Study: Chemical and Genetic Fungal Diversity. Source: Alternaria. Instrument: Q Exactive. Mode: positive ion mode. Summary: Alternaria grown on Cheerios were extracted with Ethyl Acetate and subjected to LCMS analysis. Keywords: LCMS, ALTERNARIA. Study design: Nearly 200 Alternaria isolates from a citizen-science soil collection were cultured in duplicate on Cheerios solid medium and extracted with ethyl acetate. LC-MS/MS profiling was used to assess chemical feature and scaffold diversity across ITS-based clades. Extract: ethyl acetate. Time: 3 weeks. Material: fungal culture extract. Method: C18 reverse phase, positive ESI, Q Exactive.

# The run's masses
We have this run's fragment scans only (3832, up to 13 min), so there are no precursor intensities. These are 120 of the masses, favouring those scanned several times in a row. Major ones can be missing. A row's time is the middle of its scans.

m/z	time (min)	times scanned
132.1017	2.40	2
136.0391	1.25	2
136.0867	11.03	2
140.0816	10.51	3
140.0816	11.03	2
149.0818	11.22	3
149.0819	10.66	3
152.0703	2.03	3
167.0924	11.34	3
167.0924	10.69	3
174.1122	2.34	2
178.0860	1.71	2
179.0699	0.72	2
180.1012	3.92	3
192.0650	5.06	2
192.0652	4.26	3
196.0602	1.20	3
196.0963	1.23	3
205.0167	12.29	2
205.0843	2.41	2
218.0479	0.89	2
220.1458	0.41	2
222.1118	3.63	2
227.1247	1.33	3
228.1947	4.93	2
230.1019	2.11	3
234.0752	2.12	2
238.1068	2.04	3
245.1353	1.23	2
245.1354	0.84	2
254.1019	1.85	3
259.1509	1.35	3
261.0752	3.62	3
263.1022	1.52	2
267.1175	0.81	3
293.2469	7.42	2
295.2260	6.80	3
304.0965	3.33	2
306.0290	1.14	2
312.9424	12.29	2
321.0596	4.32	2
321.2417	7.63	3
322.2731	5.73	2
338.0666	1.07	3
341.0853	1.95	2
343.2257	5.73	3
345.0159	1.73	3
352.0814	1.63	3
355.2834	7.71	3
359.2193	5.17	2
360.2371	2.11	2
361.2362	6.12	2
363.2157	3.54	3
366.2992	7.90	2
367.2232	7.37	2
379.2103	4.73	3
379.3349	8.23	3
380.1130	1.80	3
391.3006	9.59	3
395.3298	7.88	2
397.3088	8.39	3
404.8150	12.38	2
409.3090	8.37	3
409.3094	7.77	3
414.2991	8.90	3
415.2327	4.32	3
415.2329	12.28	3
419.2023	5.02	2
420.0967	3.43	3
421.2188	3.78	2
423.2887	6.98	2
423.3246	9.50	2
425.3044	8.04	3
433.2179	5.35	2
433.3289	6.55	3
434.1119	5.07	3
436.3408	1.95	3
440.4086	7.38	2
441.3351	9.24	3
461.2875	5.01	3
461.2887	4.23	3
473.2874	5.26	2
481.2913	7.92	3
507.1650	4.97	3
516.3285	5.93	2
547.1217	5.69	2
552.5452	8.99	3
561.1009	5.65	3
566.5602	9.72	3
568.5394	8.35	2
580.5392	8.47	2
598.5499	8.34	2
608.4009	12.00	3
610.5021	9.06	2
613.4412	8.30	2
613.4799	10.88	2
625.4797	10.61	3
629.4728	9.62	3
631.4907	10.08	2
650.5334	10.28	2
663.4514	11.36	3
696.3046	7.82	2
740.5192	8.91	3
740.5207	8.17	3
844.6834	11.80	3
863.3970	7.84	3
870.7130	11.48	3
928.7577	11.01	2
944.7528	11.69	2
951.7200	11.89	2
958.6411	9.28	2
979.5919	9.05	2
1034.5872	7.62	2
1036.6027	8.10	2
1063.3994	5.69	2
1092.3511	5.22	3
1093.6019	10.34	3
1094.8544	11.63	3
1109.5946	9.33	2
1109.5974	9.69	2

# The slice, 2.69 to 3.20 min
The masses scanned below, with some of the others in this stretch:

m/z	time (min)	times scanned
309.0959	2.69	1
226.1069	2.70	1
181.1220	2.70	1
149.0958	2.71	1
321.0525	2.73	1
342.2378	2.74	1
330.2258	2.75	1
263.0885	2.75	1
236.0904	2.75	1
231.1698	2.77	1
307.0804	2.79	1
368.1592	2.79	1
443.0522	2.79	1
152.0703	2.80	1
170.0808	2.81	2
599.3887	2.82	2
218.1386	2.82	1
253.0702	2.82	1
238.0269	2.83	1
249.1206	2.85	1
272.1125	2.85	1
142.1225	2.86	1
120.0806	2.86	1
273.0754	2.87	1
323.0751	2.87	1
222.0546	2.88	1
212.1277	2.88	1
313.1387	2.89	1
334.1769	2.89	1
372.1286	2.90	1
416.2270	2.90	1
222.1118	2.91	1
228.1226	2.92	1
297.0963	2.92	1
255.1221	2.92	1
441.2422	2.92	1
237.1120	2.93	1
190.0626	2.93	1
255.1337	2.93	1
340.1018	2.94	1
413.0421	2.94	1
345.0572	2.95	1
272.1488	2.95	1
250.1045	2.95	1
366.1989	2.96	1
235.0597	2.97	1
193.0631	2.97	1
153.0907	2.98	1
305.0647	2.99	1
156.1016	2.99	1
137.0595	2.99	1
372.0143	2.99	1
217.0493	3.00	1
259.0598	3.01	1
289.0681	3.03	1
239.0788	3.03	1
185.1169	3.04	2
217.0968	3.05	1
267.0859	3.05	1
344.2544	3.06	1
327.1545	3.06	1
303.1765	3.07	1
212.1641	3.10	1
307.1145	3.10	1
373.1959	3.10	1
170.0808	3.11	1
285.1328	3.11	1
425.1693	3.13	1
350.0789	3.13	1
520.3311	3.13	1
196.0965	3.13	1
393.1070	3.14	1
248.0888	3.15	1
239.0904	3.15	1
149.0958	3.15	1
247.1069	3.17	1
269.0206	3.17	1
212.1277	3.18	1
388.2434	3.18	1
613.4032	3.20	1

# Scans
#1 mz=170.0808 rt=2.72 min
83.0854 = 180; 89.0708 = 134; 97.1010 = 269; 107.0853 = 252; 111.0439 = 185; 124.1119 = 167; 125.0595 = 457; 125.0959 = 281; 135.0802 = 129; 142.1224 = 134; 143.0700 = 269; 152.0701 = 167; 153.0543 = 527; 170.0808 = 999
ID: Composition C8H12NO3+; not identified further. Confidence 0.97.
Assigned peaks: 83.0854 C6H11+ | 111.0439 C6H7O2+ | 125.0595 C7H9O2+ | 143.0700 C7H11O3+ | 152.0701 C8H10NO2+ | 153.0543 C8H9O3+ | 170.0808 C8H12NO3+ precursor

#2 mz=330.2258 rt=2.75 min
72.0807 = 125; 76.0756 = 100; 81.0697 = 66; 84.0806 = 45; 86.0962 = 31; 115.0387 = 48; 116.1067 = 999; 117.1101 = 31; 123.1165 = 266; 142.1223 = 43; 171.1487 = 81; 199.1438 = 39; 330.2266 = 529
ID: Likely formula C17H31NO5 ([M+H]+, ion C17H32NO5+). Confidence 0.95. Likely class: Fatty Acyls.
Possible structures for C17H31NO5 [M+H]+ (probability): 9% COCCN1C(C)(C)CC(OC(=O)CCCC(=O)O)CC1(C)C (in silico) | 6% COCCN1C(C)(C)CC(OC(=O)CCC(=O)OC)CC1(C)C (in silico) | 85% something else
Assigned peaks: 72.0807 C4H10N+ | 76.0756 C3H10NO+ | 81.0697 C6H9+ | 84.0806 C5H10N+ | 115.0387 C5H7O3+ | 116.1067 C6H14NO+ | 123.1165 C9H15+ | 142.1223 C8H16NO+ | 330.2266 C17H32NO5+ precursor

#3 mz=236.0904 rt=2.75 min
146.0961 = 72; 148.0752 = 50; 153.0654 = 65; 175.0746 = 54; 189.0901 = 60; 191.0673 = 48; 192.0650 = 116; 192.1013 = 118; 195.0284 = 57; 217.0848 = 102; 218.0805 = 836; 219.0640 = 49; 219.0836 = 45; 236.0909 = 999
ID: Composition C12H14NO4+; not identified further. Confidence 0.98.
Assigned peaks: 146.0961 C10H12N+ | 148.0752 C9H10NO+ | 175.0746 C11H11O2+ | 192.0650 C10H10NO3+ | 192.1013 C11H14NO2+ | 218.0805 C12H12NO3+ | 219.0640 C12H11O4+ | 236.0909 C12H14NO4+ precursor

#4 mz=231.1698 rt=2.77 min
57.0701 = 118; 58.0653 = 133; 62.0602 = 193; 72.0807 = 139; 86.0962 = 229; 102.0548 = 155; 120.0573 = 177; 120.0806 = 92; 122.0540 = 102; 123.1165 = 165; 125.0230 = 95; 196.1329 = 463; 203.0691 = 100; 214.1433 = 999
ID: Likely formula C11H19NO3 ([M+NH4]+, ion C11H23N2O3+). Confidence 0.89.
Assigned peaks: 57.0701 C4H9+ | 58.0653 C3H8N+ | 62.0602 C2H8NO+ | 72.0807 C4H10N+ | 86.0962 C5H12N+ | 102.0548 C4H8NO2+ | 120.0573 C8H8O+• | 120.0806 C8H10N+ | 123.1165 C9H15+ | 125.0230 C6H5O3+ | 196.1329 C11H18NO2+ | 214.1433 C11H20NO3+

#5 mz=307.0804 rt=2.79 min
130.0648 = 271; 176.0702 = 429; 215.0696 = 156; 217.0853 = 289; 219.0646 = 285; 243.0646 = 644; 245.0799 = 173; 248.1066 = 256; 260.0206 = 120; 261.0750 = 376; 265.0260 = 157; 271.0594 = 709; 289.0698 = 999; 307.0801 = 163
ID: Composition C15H15O7+; not identified further. Another ion of the same compound would help confirm this. Confidence 0.98.
Assigned peaks: 215.0696 C13H11O3+ | 217.0853 C13H13O3+ | 219.0646 C12H11O4+ | 243.0646 C14H11O4+ | 245.0799 C14H13O4+ | 261.0750 C14H13O5+ | 271.0594 C15H11O5+ | 289.0698 C15H13O6+ | 307.0801 C15H15O7+ precursor

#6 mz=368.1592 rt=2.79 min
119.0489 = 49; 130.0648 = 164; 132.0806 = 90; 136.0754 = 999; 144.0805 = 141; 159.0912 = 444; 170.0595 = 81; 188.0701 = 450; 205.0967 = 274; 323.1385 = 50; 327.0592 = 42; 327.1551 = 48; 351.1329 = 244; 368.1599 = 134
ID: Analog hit: H-phe-trp-oh | NC(Cc1ccccc1)C(=O)NC(Cc1c[nH]c2ccccc12)C(=O)O | [M+H]+ | delta +15.9949 | +O. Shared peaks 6, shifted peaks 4. So [M+H]+ of C20H21N3O4. Treat the relationship as a lead only.
Assigned peaks: 119.0489 C8H7O+ | 130.0648 C9H8N+ | 132.0806 C9H10N+ | 136.0754 C8H10NO+ | 144.0805 C10H10N+ | 159.0912 C10H11N2+ | 188.0701 C11H10NO2+ | 205.0967 C11H13N2O2+ | 368.1599 C20H22N3O4+ precursor

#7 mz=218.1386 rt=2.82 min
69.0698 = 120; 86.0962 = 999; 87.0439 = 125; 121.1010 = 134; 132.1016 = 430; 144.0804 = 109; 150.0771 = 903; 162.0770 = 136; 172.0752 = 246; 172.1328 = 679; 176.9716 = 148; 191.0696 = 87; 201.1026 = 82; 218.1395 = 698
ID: Composition C10H20NO4+; not identified further. Confidence 1.00. Likely class: Carboxylic acids and derivatives.
Assigned peaks: 69.0698 C5H9+ | 86.0962 C5H12N+ | 87.0439 C4H7O2+ | 121.1010 C9H13+ | 132.1016 C6H14NO2+ | 172.1328 C9H18NO2+ | 218.1395 C10H20NO4+ precursor

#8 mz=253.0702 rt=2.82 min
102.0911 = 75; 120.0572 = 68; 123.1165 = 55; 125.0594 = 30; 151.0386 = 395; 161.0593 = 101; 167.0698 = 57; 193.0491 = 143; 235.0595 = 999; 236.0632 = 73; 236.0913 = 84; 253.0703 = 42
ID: Likely formula C12H12O6 ([M+H]+, ion C12H13O6+). Confidence 0.99.
Possible structures for C12H12O6 [M+H]+ (probability): 10% Cc1cc(O)cc2c1C(=O)CC(O)(CC(=O)O)O2 (in silico) | 6% 5-(2,4-dihydroxy-6-methylphenyl)-3,5-dioxopentanoic acid, Cc1cc(O)cc(O)c1C(=O)CC(=O)CC(=O)O | 6% CC1(O)CC(=O)c2c(CC(=O)O)cc(O)cc2O1 (in silico) | 78% something else
Assigned peaks: 151.0386 C8H7O3+ | 161.0593 C10H9O2+ | 167.0698 C9H11O3+ | 193.0491 C10H9O4+ | 235.0595 C12H11O5+ | 253.0703 C12H13O6+ precursor

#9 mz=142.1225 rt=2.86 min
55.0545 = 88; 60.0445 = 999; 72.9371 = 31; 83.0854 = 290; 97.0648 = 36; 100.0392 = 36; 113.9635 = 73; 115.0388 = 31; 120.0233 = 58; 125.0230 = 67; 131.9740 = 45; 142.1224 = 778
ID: Likely formula C8H15NO ([M+H]+, ion C8H16NO+). Confidence 0.93.
Possible structures for C8H15NO [M+H]+ (probability): 47% N-Cyclohexylacetamide, CC(=O)NC1CCCCC1 | 53% something else
Assigned peaks: 55.0545 C4H7+ | 60.0445 C2H6NO+ | 83.0854 C6H11+ | 142.1224 C8H16NO+ precursor

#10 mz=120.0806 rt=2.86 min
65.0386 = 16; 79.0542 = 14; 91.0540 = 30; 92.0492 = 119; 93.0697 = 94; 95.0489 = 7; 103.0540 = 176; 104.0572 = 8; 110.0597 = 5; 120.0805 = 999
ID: Composition C8H10N+; not identified further. Confidence 1.00.
Assigned peaks: 65.0386 C5H5+ | 79.0542 C6H7+ | 91.0540 C7H7+ | 92.0492 C6H6N+ | 93.0697 C7H9+ | 103.0540 C8H7+ | 120.0805 C8H10N+ precursor

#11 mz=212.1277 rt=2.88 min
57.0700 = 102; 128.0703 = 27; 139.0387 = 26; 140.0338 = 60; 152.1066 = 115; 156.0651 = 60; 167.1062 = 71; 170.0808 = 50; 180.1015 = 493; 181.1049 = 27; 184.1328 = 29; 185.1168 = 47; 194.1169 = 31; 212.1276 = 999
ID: Composition C11H18NO3+; not identified further. Confidence 1.00.
Assigned peaks: 57.0700 C4H9+ | 128.0703 C6H10NO2+ | 139.0387 C7H7O3+ | 140.0338 C6H6NO3+ | 152.1066 C9H14NO+ | 156.0651 C7H10NO3+ | 167.1062 C10H15O2+ | 170.0808 C8H12NO3+ | 180.1015 C10H14NO2+ | 184.1328 C10H18NO2+ | 185.1168 C10H17O3+ | 194.1169 C11H16NO2+ | 212.1276 C11H18NO3+ precursor

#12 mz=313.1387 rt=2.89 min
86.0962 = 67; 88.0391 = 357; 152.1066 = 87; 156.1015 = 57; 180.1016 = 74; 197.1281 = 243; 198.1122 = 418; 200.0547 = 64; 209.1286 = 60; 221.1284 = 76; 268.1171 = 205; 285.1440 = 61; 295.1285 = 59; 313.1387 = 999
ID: Composition C14H21N2O6+; not identified further. Confidence 0.99. Likely class: Carboxylic acids and derivatives.
Assigned peaks: 86.0962 C5H12N+ | 88.0391 C3H6NO2+ | 152.1066 C9H14NO+ | 156.1015 C8H14NO2+ | 180.1016 C10H14NO2+ | 197.1281 C10H17N2O2+ | 198.1122 C10H16NO3+ | 200.0547 C8H10NO5+ | 209.1286 C11H17N2O2+ | 221.1284 C12H17N2O2+ | 268.1171 C13H18NO5+ | 285.1440 C13H21N2O5+ | 295.1285 C14H19N2O5+ | 313.1387 C14H21N2O6+ precursor

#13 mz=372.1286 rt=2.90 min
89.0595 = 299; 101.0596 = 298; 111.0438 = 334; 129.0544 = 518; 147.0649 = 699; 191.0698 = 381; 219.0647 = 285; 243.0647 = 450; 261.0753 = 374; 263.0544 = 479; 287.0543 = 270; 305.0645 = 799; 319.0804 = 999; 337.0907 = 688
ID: Composition C16H22NO9+; not identified further. Confidence 1.00.
Assigned peaks: 89.0595 C4H9O2+ | 101.0596 C5H9O2+ | 111.0438 C6H7O2+ | 129.0544 C6H9O3+ | 147.0649 C6H11O4+ | 191.0698 C11H11O3+ | 219.0647 C12H11O4+ | 243.0647 C14H11O4+ | 261.0753 C14H13O5+ | 263.0544 C13H11O6+ | 287.0543 C15H11O6+ | 305.0645 C15H13O7+ | 319.0804 C16H15O7+ | 337.0907 C16H17O8+

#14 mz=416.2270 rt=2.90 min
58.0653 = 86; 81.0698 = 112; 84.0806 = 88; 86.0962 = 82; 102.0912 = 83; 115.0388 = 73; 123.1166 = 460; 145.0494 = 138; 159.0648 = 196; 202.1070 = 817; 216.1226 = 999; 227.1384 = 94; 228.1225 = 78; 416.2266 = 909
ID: Likely formula C20H33NO8 ([M+H]+, ion C20H34NO8+). Confidence 0.94.
Assigned peaks: 58.0653 C3H8N+ | 81.0698 C6H9+ | 84.0806 C5H10N+ | 86.0962 C5H12N+ | 102.0912 C5H12NO+ | 115.0388 C5H7O3+ | 123.1166 C9H15+ | 145.0494 C6H9O4+ | 159.0648 C7H11O4+ | 202.1070 C9H16NO4+ | 216.1226 C10H18NO4+ | 228.1225 C11H18NO4+ | 416.2266 C20H34NO8+ precursor

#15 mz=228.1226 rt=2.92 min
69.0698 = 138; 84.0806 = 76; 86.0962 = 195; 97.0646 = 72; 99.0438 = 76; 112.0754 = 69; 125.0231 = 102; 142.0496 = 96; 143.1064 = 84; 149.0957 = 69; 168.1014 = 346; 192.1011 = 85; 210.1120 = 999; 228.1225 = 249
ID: Likely formula C11H17NO4 ([M+H]+, ion C11H18NO4+). Confidence 0.80.
Assigned peaks: 69.0698 C5H9+ | 84.0806 C5H10N+ | 86.0962 C5H12N+ | 97.0646 C6H9O+ | 99.0438 C5H7O2+ | 112.0754 C6H10NO+ | 125.0231 C6H5O3+ | 142.0496 C6H8NO3+ | 143.1064 C8H15O2+ | 149.0957 C10H13O+ | 168.1014 C9H14NO2+ | 192.1011 C11H14NO2+ | 210.1120 C11H16NO3+ | 228.1225 C11H18NO4+ precursor

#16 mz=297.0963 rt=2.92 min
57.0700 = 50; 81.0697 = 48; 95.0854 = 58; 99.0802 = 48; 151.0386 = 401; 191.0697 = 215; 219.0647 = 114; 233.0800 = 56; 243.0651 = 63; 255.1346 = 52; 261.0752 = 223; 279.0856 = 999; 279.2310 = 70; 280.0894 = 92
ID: Likely formula C14H16O7 ([M+H]+, ion C14H17O7+). Confidence 0.97.
Possible structures for C14H16O7 [M+H]+ (probability): 8% Cc1cc(O)cc2c1C(=O)CC(O)(CC(O)CC(=O)O)O2 (in silico) | 5% CC(=O)Oc1cc(O)c(C)cc1C(=O)CC(O)CC(=O)O | 87% something else
Assigned peaks: 57.0700 C4H9+ | 81.0697 C6H9+ | 95.0854 C7H11+ | 99.0802 C6H11O+ | 151.0386 C8H7O3+ | 191.0697 C11H11O3+ | 219.0647 C12H11O4+ | 233.0800 C13H13O4+ | 243.0651 C14H11O4+ | 261.0752 C14H13O5+ | 279.0856 C14H15O6+

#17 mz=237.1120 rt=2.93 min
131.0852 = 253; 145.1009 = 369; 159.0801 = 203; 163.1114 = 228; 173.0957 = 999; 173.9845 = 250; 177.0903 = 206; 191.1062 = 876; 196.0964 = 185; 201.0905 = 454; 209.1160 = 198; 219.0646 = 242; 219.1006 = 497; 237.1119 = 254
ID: Composition C13H17O4+; not identified further. Confidence 1.00.
Assigned peaks: 131.0852 C10H11+ | 145.1009 C11H13+ | 159.0801 C11H11O+ | 163.1114 C11H15O+ | 173.0957 C12H13O+ | 177.0903 C11H13O2+ | 191.1062 C12H15O2+ | 201.0905 C13H13O2+ | 209.1160 C12H17O3+ | 219.1006 C13H15O3+ | 237.1119 C13H17O4+ precursor

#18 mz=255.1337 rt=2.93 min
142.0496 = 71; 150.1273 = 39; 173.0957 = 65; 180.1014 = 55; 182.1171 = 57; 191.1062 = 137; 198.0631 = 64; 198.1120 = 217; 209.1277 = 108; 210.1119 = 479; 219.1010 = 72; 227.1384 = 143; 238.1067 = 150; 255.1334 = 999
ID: Likely formula C12H18N2O4 ([M+H]+, ion C12H19N2O4+). Confidence 0.86.
Assigned peaks: 142.0496 C6H8NO3+ | 150.1273 C10H16N+ | 180.1014 C10H14NO2+ | 182.1171 C10H16NO2+ | 198.0631 C8H10N2O4+• | 198.1120 C10H16NO3+ | 209.1277 C11H17N2O2+ | 210.1119 C11H16NO3+ | 227.1384 C11H19N2O3+ | 238.1067 C12H16NO4+ | 255.1334 C12H19N2O4+ precursor

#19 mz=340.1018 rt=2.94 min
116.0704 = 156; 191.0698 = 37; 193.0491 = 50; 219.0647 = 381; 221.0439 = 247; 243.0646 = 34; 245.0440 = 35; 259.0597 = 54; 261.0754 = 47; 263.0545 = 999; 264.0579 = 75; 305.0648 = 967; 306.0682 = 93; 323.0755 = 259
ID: Composition C15H18NO8+; not identified further. Confidence 1.00.
Assigned peaks: 193.0491 C10H9O4+ | 219.0647 C12H11O4+ | 221.0439 C11H9O5+ | 259.0597 C14H11O5+ | 261.0754 C14H13O5+ | 263.0545 C13H11O6+ | 305.0648 C15H13O7+ | 323.0755 C15H15O8+

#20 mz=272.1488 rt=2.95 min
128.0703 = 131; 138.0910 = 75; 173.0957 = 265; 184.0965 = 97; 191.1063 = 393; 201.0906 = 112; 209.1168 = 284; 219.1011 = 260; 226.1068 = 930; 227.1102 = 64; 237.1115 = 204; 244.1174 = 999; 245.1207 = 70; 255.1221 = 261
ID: Composition C13H22NO5+; not identified further. Confidence 1.00.
Assigned peaks: 173.0957 C12H13O+ | 184.0965 C9H14NO3+ | 191.1063 C12H15O2+ | 201.0906 C13H13O2+ | 209.1168 C12H17O3+ | 219.1011 C13H15O3+ | 226.1068 C11H16NO4+ | 237.1115 C13H17O4+ | 244.1174 C11H18NO5+ | 255.1221 C13H19O5+

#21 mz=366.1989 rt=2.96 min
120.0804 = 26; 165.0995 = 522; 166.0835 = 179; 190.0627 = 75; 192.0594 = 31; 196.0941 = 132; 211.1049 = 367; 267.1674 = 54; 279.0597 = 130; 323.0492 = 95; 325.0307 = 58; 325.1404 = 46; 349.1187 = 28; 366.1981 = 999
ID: Likely formula C16H29N3O5 ([M+Na]+, ion C16H29N3NaO5+). Confidence 0.97. Likely class: Carboxylic acids and derivatives.
Possible structures for C16H29N3O5 [M+Na]+ (probability): 11% CC(=O)NCCCCC(NC(=O)C(CC(C)C)NC(C)=O)C(=O)O (in silico) | 5% CCC(C)C(NC(C)=O)C(=O)NC(CCCCNC(C)=O)C(=O)O (in silico) | 84% something else
Assigned peaks: 120.0804 C8H10N+ | 165.0995 C7H14N2NaO+ | 166.0835 C7H13NNaO2+ | 192.0594 C3H11N3NaO5+ | 196.0941 C8H15NNaO3+ | 211.1049 C8H16N2NaO3+ | 267.1674 C12H24N2NaO3+ | 366.1981 C16H29N3NaO5+ precursor

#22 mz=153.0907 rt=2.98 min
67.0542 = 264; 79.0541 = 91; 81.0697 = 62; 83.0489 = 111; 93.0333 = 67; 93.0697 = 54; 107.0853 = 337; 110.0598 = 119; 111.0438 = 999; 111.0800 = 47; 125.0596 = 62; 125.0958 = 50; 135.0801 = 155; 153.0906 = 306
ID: Composition C9H13O2+; not identified further. Confidence 1.00.
Assigned peaks: 67.0542 C5H7+ | 79.0541 C6H7+ | 81.0697 C6H9+ | 83.0489 C5H7O+ | 93.0333 C6H5O+ | 93.0697 C7H9+ | 107.0853 C8H11+ | 111.0438 C6H7O2+ | 111.0800 C7H11O+ | 125.0596 C7H9O2+ | 125.0958 C8H13O+ | 135.0801 C9H11O+ | 153.0906 C9H13O2+ precursor

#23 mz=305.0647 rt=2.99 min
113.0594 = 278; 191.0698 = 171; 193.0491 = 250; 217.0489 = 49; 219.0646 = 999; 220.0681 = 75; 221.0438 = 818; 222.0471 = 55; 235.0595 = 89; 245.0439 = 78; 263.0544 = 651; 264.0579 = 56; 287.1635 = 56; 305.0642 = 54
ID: Composition C15H13O7+; not identified further. Confidence 1.00.
Assigned peaks: 191.0698 C11H11O3+ | 193.0491 C10H9O4+ | 217.0489 C12H9O4+ | 219.0646 C12H11O4+ | 221.0438 C11H9O5+ | 235.0595 C12H11O5+ | 245.0439 C13H9O5+ | 263.0544 C13H11O6+ | 305.0642 C15H13O7+ precursor

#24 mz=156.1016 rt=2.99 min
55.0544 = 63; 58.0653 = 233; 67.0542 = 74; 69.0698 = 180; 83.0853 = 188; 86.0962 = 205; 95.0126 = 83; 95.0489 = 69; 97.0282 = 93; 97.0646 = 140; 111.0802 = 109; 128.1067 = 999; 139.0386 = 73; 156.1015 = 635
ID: C8H13NO2, [M+H]+: Bemegride or an isomer (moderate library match). CCC1(C)CC(=O)NC(=O)C1. Compound class: Organoheterocyclic compounds > Piperidines.
Assigned peaks: 55.0544 C4H7+ | 67.0542 C5H7+ | 69.0698 C5H9+ | 83.0853 C6H11+ | 86.0962 C5H12N+ | 97.0646 C6H9O+ | 111.0802 C7H11O+ | 128.1067 C7H14NO+ | 156.1015 C8H14NO2+ precursor

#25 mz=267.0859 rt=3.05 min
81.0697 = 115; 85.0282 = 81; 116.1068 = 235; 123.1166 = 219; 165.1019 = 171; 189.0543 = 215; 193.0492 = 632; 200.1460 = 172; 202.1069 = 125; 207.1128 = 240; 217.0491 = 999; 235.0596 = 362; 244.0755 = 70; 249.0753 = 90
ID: Likely formula C13H14O6 ([M+H]+, ion C13H15O6+). Confidence 0.94.
Assigned peaks: 81.0697 C6H9+ | 85.0282 C4H5O2+ | 189.0543 C11H9O3+ | 193.0492 C10H9O4+ | 217.0491 C12H9O4+ | 235.0596 C12H11O5+ | 249.0753 C13H13O5+

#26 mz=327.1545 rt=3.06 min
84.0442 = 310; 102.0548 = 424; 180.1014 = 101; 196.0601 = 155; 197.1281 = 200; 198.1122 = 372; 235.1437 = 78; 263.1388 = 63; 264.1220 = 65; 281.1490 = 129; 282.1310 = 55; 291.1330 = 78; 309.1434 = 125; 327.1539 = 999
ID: Composition C15H23N2O6+; not identified further. Confidence 0.99.
Assigned peaks: 84.0442 C4H6NO+ | 102.0548 C4H8NO2+ | 180.1014 C10H14NO2+ | 196.0601 C9H10NO4+ | 197.1281 C10H17N2O2+ | 198.1122 C10H16NO3+ | 235.1437 C13H19N2O2+ | 263.1388 C14H19N2O3+ | 264.1220 C14H18NO4+ | 281.1490 C14H21N2O4+ | 291.1330 C15H19N2O4+ | 309.1434 C15H21N2O5+ | 327.1539 C15H23N2O6+ precursor

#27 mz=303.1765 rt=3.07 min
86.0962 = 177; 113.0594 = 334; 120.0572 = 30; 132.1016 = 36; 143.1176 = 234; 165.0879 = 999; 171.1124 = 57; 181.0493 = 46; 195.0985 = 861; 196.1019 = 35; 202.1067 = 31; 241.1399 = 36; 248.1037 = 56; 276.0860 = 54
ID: Composition C11H23N6O4+; not identified further. Confidence 0.90.
Assigned peaks: 86.0962 C5H12N+ | 113.0594 C6H9O2+ | 143.1176 C7H15N2O+ | 165.0879 C6H9N6+ | 171.1124 C8H15N2O2+

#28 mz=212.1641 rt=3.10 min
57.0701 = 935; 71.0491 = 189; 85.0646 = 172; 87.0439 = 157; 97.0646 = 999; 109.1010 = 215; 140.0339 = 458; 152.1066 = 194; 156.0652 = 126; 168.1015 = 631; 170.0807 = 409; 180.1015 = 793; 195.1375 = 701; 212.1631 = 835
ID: Composition C12H22NO2+; not identified further. Confidence 0.99.
Assigned peaks: 57.0701 C4H9+ | 71.0491 C4H7O+ | 85.0646 C5H9O+ | 87.0439 C4H7O2+ | 97.0646 C6H9O+ | 109.1010 C8H13+ | 152.1066 C9H14NO+ | 168.1015 C9H14NO2+ | 195.1375 C12H19O2+ | 212.1631 C12H22NO2+ precursor

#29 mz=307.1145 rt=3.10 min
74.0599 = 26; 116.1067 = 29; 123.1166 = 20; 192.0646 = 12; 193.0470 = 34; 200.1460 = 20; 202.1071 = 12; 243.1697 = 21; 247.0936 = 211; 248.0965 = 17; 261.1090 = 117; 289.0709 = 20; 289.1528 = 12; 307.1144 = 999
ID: Likely formula C14H20O6 ([M+Na]+, ion C14H20NaO6+). Confidence 0.91.
Assigned peaks: 123.1166 C9H15+ | 193.0470 C8H10NaO4+ | 247.0936 C12H16NaO4+ | 261.1090 C13H18NaO4+ | 307.1144 C14H20NaO6+ precursor

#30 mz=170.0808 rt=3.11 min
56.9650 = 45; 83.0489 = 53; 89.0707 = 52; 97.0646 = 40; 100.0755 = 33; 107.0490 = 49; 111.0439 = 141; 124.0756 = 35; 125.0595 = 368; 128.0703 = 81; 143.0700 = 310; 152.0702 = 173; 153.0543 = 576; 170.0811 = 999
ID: Composition C8H12NO3+; not identified further. Confidence 0.97.
Assigned peaks: 83.0489 C5H7O+ | 97.0646 C6H9O+ | 100.0755 C5H10NO+ | 107.0490 C7H7O+ | 111.0439 C6H7O2+ | 124.0756 C7H10NO+ | 125.0595 C7H9O2+ | 128.0703 C6H10NO2+ | 143.0700 C7H11O3+ | 152.0702 C8H10NO2+ | 153.0543 C8H9O3+ | 170.0811 C8H12NO3+ precursor

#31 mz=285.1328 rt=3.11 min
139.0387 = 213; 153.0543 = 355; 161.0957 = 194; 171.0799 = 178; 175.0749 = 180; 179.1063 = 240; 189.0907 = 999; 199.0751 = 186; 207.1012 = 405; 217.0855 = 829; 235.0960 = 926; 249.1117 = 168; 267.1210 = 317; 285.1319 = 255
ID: Comes out with scan 29, and the two masses fit one molecule, C14H20O6, as [M+Na]+ there and [M+H]+ here. So this ion is probably C14H21O6+.
Assigned peaks: 139.0387 C7H7O3+ | 153.0543 C8H9O3+ | 161.0957 C11H13O+ | 171.0799 C12H11O+ | 175.0749 C11H11O2+ | 179.1063 C11H15O2+ | 189.0907 C12H13O2+ | 199.0751 C13H11O2+ | 207.1012 C12H15O3+ | 217.0855 C13H13O3+ | 235.0960 C13H15O4+ | 249.1117 C14H17O4+ | 285.1319 C14H21O6+ precursor

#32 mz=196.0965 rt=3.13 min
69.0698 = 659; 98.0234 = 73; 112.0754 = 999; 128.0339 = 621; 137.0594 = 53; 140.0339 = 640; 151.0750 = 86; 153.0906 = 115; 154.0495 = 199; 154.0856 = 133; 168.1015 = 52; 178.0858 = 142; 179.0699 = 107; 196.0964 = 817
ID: Composition C10H14NO3+; not identified further. Confidence 0.99.
Assigned peaks: 69.0698 C5H9+ | 98.0234 C4H4NO2+ | 112.0754 C6H10NO+ | 128.0339 C5H6NO3+ | 137.0594 C8H9O2+ | 140.0339 C6H6NO3+ | 151.0750 C9H11O2+ | 153.0906 C9H13O2+ | 154.0495 C7H8NO3+ | 154.0856 C8H12NO2+ | 168.1015 C9H14NO2+ | 178.0858 C10H12NO2+ | 179.0699 C10H11O3+ | 196.0964 C10H14NO3+ precursor

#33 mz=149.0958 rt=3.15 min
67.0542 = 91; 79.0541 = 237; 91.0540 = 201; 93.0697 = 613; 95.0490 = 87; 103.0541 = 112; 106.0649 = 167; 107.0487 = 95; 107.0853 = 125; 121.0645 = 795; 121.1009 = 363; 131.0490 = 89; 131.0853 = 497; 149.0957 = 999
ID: Composition C10H13O+; not identified further. Confidence 1.00.
Assigned peaks: 67.0542 C5H7+ | 79.0541 C6H7+ | 91.0540 C7H7+ | 93.0697 C7H9+ | 95.0490 C6H7O+ | 103.0541 C8H7+ | 107.0487 C7H7O+ | 107.0853 C8H11+ | 121.0645 C8H9O+ | 121.1009 C9H13+ | 131.0853 C10H11+ | 149.0957 C10H13O+ precursor

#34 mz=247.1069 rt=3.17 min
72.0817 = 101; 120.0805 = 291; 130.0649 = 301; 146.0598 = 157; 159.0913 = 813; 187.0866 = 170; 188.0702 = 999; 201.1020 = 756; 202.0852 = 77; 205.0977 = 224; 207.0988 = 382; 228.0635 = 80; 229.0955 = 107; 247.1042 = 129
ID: Level 3: C13H14N2O3 | [M+H]+ | N-Acetyltryptophan or isomer | CC(O)=NC(Cc1c[nH]c2ccccc12)C(=O)O.
Assigned peaks: 130.0649 C9H8N+ | 146.0598 C9H8NO+ | 159.0913 C10H11N2+ | 187.0866 C11H11N2O+ | 188.0702 C11H10NO2+ | 201.1020 C12H13N2O+ | 247.1042 C13H15N2O3+ precursor

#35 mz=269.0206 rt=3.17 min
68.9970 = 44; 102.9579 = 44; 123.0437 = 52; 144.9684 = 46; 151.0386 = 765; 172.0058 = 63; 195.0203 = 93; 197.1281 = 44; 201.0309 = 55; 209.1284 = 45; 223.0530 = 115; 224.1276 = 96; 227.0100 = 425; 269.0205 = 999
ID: Likely formula C12H9ClO5 ([M+H]+, ion C12H10ClO5+). Confidence 0.95.
Assigned peaks: 68.9970 C3HO2+ | 102.9579 C3ClO2+ | 123.0437 C7H7O2+ | 144.9684 C5H2ClO3+ | 151.0386 C8H7O3+ | 195.0203 C10H8ClO2+ | 227.0100 C10H8ClO4+ | 269.0205 C12H10ClO5+ precursor

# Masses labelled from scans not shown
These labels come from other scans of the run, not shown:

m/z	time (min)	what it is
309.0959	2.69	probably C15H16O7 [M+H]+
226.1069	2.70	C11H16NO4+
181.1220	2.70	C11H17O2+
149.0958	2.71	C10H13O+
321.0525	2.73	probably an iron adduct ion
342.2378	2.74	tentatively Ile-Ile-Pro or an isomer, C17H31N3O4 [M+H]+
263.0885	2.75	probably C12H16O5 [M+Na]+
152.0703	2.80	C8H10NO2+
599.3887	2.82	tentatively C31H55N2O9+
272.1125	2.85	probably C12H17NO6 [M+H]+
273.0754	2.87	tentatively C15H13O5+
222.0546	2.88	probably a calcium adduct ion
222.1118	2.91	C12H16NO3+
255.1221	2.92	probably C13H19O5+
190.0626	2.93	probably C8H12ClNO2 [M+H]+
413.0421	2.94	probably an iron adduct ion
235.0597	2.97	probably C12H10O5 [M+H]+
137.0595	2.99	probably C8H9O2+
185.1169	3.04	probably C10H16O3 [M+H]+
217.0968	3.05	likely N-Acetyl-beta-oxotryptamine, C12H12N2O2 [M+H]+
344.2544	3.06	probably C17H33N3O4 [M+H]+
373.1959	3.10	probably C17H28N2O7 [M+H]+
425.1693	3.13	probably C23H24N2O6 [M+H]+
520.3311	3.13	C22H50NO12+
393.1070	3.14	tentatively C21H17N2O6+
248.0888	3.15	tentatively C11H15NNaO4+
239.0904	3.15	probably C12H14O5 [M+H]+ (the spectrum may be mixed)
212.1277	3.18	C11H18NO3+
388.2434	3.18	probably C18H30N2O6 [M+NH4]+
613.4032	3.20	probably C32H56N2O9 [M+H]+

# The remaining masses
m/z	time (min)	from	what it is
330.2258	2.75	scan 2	probably C17H31NO5 [M+H]+
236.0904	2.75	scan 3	C12H14NO4+
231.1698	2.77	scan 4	probably C11H19NO3 [M+NH4]+
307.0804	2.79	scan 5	probably C15H15O7+
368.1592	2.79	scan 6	probably C20H21N3O4 [M+H]+
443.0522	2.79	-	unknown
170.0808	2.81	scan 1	C8H12NO3+
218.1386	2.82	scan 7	C10H20NO4+
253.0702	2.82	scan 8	probably C12H12O6 [M+H]+
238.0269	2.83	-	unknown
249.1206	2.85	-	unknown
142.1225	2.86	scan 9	probably C8H15NO [M+H]+
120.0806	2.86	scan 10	C8H10N+
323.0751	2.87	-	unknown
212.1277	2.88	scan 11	C11H18NO3+
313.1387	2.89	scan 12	C14H21N2O6+
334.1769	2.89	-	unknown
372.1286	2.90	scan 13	C16H22NO9+
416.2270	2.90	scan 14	probably C20H33NO8 [M+H]+
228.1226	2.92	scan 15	probably C11H17NO4 [M+H]+
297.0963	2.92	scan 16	probably C14H16O7 [M+H]+
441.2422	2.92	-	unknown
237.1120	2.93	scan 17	C13H17O4+
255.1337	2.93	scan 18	probably C12H18N2O4 [M+H]+
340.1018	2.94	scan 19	C15H18NO8+
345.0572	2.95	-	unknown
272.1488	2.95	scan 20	C13H22NO5+
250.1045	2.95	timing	probably [M+Na]+ of the molecule that gives 228.1226 (C11H17NO4)
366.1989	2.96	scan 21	probably C16H29N3O5 [M+Na]+
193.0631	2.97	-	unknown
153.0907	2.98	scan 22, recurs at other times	C9H13O2+ (perhaps background, or a peak's tail)
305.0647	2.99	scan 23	C15H13O7+
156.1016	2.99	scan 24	tentatively Bemegride or an isomer, C8H13NO2 [M+H]+
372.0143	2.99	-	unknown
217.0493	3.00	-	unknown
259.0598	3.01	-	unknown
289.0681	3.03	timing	probably [M+Na]+ of the molecule that gives 267.0859 (C13H14O6)
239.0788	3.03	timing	probably [M+Na]+ of the molecule that gives 217.0968 (likely N-Acetyl-beta-oxotryptamine)
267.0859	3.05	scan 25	probably C13H14O6 [M+H]+
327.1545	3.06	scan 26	C15H23N2O6+
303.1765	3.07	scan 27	C11H23N6O4+
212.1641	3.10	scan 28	C12H22NO2+
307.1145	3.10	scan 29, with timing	probably [M+Na]+ of the molecule that gives 285.1328 (C14H20O6)
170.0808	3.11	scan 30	C8H12NO3+
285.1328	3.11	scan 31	probably C14H20O6 [M+H]+
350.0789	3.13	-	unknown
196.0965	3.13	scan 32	C10H14NO3+
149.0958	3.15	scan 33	C10H13O+
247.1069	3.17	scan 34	tentatively N-Acetyltryptophan or an isomer, C13H14N2O3 [M+H]+
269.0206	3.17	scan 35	probably C12H9ClO5 [M+H]+

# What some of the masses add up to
- At 2.92 min, 2 masses probably come from one molecule, C11H17NO4: 228.1226 [M+H]+ and 250.1045 [M+Na]+.
- At 3.05 min, 2 masses probably come from one molecule, likely N-Acetyl-beta-oxotryptamine (C12H12N2O2): 217.0968 [M+H]+ and 239.0788 [M+Na]+.
- At 3.05 min, 2 masses probably come from one molecule, C13H14O6: 267.0859 [M+H]+ and 289.0681 [M+Na]+.
- At 3.11 min, 2 masses probably come from one molecule, C14H20O6: 285.1328 [M+H]+ and 307.1145 [M+Na]+.